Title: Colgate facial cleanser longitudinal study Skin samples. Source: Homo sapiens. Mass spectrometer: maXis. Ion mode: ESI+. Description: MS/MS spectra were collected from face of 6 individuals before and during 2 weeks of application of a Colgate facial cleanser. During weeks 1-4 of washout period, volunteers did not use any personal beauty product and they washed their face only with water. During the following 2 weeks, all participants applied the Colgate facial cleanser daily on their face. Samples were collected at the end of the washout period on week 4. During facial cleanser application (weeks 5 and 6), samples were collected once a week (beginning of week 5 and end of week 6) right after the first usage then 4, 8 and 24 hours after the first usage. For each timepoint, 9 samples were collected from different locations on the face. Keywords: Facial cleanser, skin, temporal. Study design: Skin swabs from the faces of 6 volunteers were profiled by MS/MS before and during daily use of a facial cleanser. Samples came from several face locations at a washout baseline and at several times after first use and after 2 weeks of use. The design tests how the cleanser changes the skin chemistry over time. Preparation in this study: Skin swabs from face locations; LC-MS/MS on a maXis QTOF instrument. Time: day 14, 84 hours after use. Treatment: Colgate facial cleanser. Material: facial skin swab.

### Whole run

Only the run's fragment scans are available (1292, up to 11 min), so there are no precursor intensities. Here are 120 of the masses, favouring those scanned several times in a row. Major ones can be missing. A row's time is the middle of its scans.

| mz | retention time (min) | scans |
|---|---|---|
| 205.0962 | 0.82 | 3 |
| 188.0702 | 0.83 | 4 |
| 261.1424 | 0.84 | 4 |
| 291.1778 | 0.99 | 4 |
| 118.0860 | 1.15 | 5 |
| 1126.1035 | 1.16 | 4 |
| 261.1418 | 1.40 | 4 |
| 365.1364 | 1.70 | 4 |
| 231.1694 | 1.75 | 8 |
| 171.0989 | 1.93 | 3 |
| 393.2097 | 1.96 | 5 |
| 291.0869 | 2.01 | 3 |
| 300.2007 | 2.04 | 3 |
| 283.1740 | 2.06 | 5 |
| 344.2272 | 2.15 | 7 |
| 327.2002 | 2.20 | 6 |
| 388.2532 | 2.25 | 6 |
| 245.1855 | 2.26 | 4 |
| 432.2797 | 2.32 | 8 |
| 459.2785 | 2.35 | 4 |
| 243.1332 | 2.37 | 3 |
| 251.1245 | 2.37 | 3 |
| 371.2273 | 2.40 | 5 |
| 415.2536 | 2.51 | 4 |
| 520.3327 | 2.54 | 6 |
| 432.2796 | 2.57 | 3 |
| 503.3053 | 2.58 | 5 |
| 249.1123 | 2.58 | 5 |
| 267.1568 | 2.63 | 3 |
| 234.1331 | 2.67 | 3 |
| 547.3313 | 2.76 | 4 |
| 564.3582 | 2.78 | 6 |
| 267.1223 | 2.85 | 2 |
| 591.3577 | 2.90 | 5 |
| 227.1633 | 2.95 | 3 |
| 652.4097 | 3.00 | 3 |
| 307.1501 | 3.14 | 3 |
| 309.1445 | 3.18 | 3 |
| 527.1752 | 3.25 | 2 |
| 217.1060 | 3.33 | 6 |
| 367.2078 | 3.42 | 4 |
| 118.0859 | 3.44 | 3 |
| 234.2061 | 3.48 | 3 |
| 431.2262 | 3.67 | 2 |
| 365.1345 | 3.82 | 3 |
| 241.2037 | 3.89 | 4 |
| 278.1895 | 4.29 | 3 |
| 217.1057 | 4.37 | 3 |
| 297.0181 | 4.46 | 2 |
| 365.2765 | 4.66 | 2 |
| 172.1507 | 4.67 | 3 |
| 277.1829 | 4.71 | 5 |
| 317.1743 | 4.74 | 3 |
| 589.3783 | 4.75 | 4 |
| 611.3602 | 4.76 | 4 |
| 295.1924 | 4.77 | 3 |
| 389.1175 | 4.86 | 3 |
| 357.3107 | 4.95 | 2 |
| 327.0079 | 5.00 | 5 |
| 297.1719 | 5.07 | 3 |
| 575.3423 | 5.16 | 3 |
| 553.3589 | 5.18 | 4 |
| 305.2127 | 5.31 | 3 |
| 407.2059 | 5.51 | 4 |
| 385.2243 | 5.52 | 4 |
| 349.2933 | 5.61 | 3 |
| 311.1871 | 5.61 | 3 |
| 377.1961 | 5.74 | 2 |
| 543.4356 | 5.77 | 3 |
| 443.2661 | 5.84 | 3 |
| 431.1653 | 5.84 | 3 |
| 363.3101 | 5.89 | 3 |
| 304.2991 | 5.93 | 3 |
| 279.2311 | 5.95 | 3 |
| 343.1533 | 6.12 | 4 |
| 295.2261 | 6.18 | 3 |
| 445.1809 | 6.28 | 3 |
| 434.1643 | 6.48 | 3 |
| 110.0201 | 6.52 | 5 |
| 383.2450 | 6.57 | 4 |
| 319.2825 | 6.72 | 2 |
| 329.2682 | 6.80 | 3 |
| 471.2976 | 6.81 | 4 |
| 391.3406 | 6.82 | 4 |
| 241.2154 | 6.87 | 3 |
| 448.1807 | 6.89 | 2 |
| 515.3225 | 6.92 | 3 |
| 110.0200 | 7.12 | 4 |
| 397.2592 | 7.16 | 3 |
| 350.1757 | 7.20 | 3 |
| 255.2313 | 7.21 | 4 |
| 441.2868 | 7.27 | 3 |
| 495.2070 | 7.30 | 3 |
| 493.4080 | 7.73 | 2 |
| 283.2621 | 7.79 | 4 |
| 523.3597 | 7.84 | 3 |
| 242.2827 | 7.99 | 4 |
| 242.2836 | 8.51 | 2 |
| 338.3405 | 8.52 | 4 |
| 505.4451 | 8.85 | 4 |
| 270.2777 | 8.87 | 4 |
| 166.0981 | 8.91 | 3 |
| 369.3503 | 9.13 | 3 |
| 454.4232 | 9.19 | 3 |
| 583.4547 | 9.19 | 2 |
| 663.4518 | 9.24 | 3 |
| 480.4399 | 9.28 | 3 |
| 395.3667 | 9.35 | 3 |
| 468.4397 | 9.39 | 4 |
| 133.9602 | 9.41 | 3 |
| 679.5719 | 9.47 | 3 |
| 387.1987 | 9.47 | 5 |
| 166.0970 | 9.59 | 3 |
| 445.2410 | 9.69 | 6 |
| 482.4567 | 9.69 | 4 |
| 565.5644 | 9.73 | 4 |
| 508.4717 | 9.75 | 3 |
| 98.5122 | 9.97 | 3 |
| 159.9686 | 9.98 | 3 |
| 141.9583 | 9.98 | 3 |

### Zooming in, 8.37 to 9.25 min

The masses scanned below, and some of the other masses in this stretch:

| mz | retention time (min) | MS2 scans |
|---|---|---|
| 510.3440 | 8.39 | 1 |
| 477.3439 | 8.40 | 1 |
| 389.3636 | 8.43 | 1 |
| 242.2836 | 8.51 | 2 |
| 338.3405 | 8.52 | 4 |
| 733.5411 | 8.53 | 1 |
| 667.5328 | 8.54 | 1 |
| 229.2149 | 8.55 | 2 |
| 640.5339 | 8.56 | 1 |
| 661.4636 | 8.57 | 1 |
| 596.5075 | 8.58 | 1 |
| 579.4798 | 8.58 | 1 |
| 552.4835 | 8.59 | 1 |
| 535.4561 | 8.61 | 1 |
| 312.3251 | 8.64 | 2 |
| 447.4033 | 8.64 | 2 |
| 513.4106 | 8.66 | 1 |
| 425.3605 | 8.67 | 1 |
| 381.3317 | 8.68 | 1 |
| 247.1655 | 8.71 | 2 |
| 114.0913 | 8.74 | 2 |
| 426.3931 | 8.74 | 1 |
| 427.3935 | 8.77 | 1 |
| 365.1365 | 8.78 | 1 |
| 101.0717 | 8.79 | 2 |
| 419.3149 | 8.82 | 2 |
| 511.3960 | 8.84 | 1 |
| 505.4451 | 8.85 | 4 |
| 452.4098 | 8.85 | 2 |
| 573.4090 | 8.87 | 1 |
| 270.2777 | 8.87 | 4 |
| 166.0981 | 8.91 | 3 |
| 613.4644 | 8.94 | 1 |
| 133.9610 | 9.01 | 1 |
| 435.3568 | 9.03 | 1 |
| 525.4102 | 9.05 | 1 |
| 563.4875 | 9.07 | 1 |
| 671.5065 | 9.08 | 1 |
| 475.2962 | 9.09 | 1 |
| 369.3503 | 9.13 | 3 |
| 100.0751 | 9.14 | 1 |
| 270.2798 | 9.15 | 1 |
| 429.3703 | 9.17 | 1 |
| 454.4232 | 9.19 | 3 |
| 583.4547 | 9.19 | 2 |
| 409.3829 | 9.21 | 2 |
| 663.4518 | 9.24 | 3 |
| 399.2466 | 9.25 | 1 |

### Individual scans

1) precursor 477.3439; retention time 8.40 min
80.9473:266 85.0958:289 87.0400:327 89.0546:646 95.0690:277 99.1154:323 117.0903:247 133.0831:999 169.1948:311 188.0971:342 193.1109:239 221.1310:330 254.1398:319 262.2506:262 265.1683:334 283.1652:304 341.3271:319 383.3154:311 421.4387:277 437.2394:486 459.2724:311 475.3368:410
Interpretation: Low-mass fragments fit 169.1948 C12H25+, 99.1154 C7H15+.

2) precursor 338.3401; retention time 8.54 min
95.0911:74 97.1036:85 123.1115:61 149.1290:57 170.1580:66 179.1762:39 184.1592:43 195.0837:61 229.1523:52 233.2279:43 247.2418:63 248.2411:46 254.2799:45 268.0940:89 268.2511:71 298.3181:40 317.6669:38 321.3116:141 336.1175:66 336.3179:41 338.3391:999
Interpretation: Best ion formula, uncertain: C22H44NO+.

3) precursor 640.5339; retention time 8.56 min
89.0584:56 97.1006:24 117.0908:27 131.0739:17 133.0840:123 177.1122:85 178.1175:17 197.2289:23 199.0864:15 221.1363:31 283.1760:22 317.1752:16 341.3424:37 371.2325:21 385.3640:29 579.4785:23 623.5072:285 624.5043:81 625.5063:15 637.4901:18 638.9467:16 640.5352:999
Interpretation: Composition C34H74NO9+; not identified further.
Peak formulas, by exact mass:
- m/z 97.1006 C7H13+
- m/z 117.0908 C6H13O2+
- m/z 283.1760 C12H27O7+
- m/z 341.3424 C22H45O2+
- m/z 579.4785 C32H67O8+ loss of C2H7NO
- m/z 623.5072 C34H71O9+ loss of NH3
- m/z 624.5043 C33H70NO9+ loss of CH4
- m/z 640.5352 precursor

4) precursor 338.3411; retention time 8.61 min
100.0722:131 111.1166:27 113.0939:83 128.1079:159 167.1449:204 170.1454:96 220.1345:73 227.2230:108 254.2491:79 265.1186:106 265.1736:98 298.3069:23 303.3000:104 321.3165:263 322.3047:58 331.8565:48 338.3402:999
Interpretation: Ion C22H44NO+, likely [M+H]+ of C22H43NO; structure open.

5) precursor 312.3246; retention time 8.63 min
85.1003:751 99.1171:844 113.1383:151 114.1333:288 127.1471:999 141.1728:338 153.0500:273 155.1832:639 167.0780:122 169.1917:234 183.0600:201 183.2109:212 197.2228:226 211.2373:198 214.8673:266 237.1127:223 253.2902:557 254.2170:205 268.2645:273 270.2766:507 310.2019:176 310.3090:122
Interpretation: Best ion formula, uncertain: C20H42NO+.
Peak formulas, by exact mass:
- m/z 85.1003 C6H13+
- m/z 99.1171 C7H15+
- m/z 127.1471 C9H19+
- m/z 183.2109 C13H27+
- m/z 253.2902 C18H37+ loss of C2H5NO
- m/z 268.2645 C17H34NO+ loss of C3H8
- m/z 270.2766 C17H36NO+ loss of C3H6

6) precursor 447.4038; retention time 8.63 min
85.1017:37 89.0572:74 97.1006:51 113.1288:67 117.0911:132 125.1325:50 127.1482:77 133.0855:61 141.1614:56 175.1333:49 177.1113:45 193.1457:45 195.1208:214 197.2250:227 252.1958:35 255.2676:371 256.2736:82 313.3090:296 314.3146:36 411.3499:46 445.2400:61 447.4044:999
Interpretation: Ion C26H55O5+, likely [M+H]+ of C26H54O5; structure open. A better scan would help confirm this.
Possible structures for C26H54O5 [M+H]+ (probability):
- 2-[2-[2-(2-octadecoxyethoxy)ethoxy]ethoxy]ethanol, CCCCCCCCCCCCCCCCCCOCCOCCOCCOCCO (0.31)
- 1-[2-[2-[2-(2-octoxyethoxy)ethoxy]ethoxy]ethoxy]decane, CCCCCCCCCCOCCOCCOCCOCCOCCCCCCCC (0.05)
- 1-[2-[2-[2-(2-hexoxyethoxy)ethoxy]ethoxy]ethoxy]dodecane, CCCCCCCCCCCCOCCOCCOCCOCCOCCCCCC (0.05)
- 1-[2-[2-[2-(2-pentoxyethoxy)ethoxy]ethoxy]ethoxy]tridecane, CCCCCCCCCCCCCOCCOCCOCCOCCOCCCCC (0.04)
- something else (0.55)
Peak formulas, by exact mass:
- m/z 85.1017 C6H13+
- m/z 97.1006 C7H13+
- m/z 117.0911 C6H13O2+
- m/z 125.1325 C9H17+
- m/z 127.1482 C9H19+
- m/z 175.1333 C9H19O3+
- m/z 195.1208 C8H19O5+
- m/z 197.2250 C14H29+
- m/z 255.2676 C17H35O+
- m/z 313.3090 C20H41O2+
- m/z 447.4044 precursor

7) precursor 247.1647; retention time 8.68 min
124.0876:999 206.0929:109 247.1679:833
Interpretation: Composition C12H19N6+; not identified further. A better scan would help confirm this.
Peak formulas, by exact mass:
- m/z 124.0876 C6H10N3+
- m/z 247.1679 precursor

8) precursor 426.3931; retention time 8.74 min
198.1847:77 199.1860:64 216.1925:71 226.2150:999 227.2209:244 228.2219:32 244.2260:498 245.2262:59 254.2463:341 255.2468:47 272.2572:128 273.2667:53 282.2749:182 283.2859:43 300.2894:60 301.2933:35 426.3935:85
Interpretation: Ion C26H52NO3+, likely [M+H]+ of C26H51NO3; structure open. Likely class: Fatty Acyls.
Possible structures for C26H51NO3 [M+H]+ (probability):
- 2-(dodecanoylamino)ethyl dodecanoate, CCCCCCCCCCCC(=O)NCCOC(=O)CCCCCCCCCCC (0.14)
- CCCCCCCCCCCC(=O)N(CCO)C(=O)CCCCCCCCCCC (in silico) (0.08)
- something else (0.78)
Peak formulas, by exact mass:
- m/z 198.1847 C12H24NO+
- m/z 226.2150 C14H28NO+
- m/z 244.2260 C14H30NO2+
- m/z 254.2463 C16H32NO+
- m/z 272.2572 C16H34NO2+
- m/z 300.2894 C18H38NO2+
- m/z 426.3935 precursor

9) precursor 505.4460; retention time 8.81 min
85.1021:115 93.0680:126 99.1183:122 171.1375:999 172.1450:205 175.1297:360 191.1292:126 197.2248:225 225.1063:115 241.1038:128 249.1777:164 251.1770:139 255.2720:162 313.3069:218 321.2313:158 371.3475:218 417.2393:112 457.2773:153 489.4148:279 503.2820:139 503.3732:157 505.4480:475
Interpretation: Best ion formula, uncertain: C29H61O6+. A better scan would help confirm this.

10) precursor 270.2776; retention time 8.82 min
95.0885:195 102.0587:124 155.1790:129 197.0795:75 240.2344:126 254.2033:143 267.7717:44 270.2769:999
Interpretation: Best ion formula, uncertain: C17H36NO+. A better scan would help confirm this.

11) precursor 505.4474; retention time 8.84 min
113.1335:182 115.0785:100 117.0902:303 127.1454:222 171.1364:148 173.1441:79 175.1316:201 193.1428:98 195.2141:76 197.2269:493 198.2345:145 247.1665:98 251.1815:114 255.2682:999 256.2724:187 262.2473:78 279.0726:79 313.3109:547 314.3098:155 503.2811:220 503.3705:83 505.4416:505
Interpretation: Ion C29H61O6+, likely [M+H]+ of C29H60O6; structure open. Likely class: Organooxygen compounds. A better scan would help confirm this.
Possible structures for C29H60O6 [M+H]+ (probability):
- CCCCCCCCCCCCCCOCC(C)OCC(C)OCC(C)OCC(C)OCC(C)O (in silico) (0.14)
- something else (0.86)
Peak formulas, by exact mass:
- m/z 113.1335 C8H17+
- m/z 117.0902 C6H13O2+
- m/z 171.1364 C10H19O2+
- m/z 175.1316 C9H19O3+
- m/z 193.1428 C9H21O4+
- m/z 197.2269 C14H29+
- m/z 255.2682 C17H35O+
- m/z 313.3109 C20H41O2+
- m/z 505.4416 precursor

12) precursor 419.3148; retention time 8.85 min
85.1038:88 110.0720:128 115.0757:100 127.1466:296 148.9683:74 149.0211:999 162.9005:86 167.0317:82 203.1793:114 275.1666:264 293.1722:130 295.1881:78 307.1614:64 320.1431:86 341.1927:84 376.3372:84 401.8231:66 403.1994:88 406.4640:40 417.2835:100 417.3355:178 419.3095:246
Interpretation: Ion C26H43O4+, likely [M+H]+ of C26H42O4; structure open.

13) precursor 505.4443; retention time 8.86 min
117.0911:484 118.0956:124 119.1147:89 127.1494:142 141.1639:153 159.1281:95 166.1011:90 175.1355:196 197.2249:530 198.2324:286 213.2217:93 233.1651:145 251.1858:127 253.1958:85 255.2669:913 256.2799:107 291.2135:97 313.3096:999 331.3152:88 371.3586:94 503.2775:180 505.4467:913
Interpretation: Ion C29H61O6+, likely [M+H]+ of C29H60O6; structure open. A better scan would help confirm this.
Possible structures for C29H60O6 [M+H]+ (probability):
- CCCCCCCCCCCCCCOCC(C)OCC(C)OCC(C)OCC(C)OCC(C)O (in silico) (0.15)
- something else (0.85)
Peak formulas, by exact mass:
- m/z 117.0911 C6H13O2+
- m/z 141.1639 C10H21+
- m/z 197.2249 C14H29+
- m/z 213.2217 C14H29O+
- m/z 251.1858 C12H27O5+
- m/z 255.2669 C17H35O+
- m/z 313.3096 C20H41O2+
- m/z 505.4467 precursor

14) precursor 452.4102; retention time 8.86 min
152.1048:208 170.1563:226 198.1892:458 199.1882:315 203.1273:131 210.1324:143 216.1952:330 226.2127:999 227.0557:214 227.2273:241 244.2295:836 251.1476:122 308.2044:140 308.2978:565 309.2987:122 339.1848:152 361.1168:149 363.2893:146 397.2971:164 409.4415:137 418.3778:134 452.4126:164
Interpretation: Best ion formula, uncertain: C28H54NO3+. A better scan would help confirm this. Much of the strong signal is not assigned to this ion.

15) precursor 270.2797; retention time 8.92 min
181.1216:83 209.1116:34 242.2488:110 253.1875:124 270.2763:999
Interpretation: Best ion formula, uncertain: C17H36NO+. A better scan would help confirm this.

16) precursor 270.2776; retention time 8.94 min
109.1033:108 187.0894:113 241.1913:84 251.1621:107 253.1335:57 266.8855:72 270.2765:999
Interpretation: Composition C17H36NO+; not identified further. A better scan would help confirm this.

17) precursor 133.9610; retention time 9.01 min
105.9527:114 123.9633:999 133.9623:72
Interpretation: Reads as inorganic or metal-containing ion.

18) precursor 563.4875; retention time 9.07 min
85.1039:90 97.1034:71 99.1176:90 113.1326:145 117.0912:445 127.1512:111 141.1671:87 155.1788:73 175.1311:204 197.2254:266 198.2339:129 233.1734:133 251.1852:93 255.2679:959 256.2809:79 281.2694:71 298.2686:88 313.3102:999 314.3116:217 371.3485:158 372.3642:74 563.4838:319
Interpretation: Ion C32H67O7+, likely [M+H]+ of C32H66O7; structure open.
Possible structures for C32H66O7 [M+H]+ (probability):
- CCCCCCCCCCCCCCOCC(C)OCC(C)OCC(C)OCC(C)OCC(C)OCC(C)O (in silico) (0.16)
- something else (0.84)
Peak formulas, by exact mass:
- m/z 99.1176 C7H15+
- m/z 113.1326 C8H17+
- m/z 117.0912 C6H13O2+
- m/z 155.1788 C11H23+
- m/z 197.2254 C14H29+
- m/z 233.1734 C12H25O4+
- m/z 251.1852 C12H27O5+
- m/z 255.2679 C17H35O+
- m/z 313.3102 C20H41O2+
- m/z 371.3485 C23H47O3+
- m/z 563.4838 precursor

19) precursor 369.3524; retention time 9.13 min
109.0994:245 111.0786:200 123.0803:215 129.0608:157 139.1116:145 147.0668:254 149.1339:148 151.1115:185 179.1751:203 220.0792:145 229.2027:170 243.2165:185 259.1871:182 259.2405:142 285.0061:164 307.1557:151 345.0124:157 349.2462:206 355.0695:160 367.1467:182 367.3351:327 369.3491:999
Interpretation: Best ion formula, uncertain: C27H45+. A better scan would help confirm this. Much of the strong signal is not assigned to this ion.

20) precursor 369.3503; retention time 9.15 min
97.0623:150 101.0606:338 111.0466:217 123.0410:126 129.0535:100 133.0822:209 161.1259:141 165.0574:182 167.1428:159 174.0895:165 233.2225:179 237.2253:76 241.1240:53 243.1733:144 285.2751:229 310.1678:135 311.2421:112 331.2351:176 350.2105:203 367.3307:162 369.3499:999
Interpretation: Best ion formula, uncertain: C27H45+. A better scan would help confirm this. Much of the strong signal is not assigned to this ion.

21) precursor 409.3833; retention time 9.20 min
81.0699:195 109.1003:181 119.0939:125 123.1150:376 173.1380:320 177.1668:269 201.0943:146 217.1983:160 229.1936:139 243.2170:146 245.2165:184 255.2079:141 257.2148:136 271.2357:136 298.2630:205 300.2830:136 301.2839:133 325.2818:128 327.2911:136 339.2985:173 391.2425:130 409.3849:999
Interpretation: Best ion formula, uncertain: C30H49+. A better scan would help confirm this. Much of the strong signal is not assigned to this ion.

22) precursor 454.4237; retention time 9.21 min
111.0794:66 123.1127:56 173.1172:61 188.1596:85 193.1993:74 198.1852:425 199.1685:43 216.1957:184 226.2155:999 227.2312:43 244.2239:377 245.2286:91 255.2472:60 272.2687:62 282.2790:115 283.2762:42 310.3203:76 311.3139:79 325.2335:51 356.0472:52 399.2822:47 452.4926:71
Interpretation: Ion C28H56NO3+, likely [M+H]+ of C28H55NO3; structure open.
Possible structures for C28H55NO3 [M+H]+ (probability):
- 12-(hexadecanoylamino)dodecanoic acid, CCCCCCCCCCCCCCCC(=O)NCCCCCCCCCCCC(=O)O (0.43)
- something else (0.57)
Peak formulas, by exact mass:
- m/z 111.0794 C7H11O+
- m/z 173.1172 C9H17O3+
- m/z 198.1852 C12H24NO+
- m/z 199.1685 C12H23O2+
- m/z 216.1957 C12H26NO2+
- m/z 226.2155 C14H28NO+
- m/z 282.2790 C18H36NO+

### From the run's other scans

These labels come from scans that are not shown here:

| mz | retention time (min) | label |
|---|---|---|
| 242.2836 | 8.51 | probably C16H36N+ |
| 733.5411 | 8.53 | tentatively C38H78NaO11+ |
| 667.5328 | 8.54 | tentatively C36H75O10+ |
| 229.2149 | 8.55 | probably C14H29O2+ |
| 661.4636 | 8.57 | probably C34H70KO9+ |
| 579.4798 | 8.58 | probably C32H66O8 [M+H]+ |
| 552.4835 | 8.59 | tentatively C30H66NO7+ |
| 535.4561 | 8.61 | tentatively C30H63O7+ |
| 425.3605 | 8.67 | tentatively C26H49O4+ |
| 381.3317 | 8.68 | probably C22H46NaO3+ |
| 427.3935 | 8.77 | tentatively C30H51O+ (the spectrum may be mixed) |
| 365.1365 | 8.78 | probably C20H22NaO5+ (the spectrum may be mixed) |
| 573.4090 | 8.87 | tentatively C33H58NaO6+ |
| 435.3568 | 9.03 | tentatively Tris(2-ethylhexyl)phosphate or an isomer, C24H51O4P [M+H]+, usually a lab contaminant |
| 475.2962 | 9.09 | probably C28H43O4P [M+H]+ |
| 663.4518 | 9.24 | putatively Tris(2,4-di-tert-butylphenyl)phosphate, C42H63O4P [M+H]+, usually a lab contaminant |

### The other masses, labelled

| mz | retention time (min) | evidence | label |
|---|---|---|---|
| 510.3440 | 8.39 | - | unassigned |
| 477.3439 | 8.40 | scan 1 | unassigned |
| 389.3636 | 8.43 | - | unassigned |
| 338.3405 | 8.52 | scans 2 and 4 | probably C22H43NO [M+H]+ |
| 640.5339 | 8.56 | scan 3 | C34H74NO9+ |
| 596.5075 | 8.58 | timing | probably [M+NH4]+ of the molecule that gives 579.4798 (C32H66O8) |
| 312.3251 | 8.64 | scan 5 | tentatively C20H42NO+ |
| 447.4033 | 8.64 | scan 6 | probably C26H54O5 [M+H]+ |
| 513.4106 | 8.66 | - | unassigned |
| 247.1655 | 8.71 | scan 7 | probably C12H19N6+ |
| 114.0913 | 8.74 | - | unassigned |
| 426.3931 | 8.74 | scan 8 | probably C26H51NO3 [M+H]+ |
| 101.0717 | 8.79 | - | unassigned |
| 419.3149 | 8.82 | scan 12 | probably C26H42O4 [M+H]+ |
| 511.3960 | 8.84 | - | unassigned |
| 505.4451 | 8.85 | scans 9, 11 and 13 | probably C29H60O6 [M+H]+ |
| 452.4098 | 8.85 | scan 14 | tentatively C28H54NO3+ (the spectrum may be mixed) |
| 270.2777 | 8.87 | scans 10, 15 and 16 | tentatively C17H36NO+ |
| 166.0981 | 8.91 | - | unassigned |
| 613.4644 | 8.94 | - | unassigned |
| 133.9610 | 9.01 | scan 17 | probably an inorganic or metal-containing ion |
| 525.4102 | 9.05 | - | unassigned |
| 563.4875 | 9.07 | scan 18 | probably C32H66O7 [M+H]+ |
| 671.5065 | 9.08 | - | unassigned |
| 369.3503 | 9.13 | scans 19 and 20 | tentatively C27H45+ (the spectrum may be mixed) |
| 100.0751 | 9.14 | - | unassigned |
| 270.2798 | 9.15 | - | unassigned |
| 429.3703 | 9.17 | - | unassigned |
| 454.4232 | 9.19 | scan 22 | probably C28H55NO3 [M+H]+ |
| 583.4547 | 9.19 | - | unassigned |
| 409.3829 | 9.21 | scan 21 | tentatively C30H49+ (the spectrum may be mixed) |
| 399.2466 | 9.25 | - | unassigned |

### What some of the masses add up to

- At 8.58 min, 2 masses probably come from one molecule, C32H66O8: 579.4798 [M+H]+ and 596.5075 [M+NH4]+.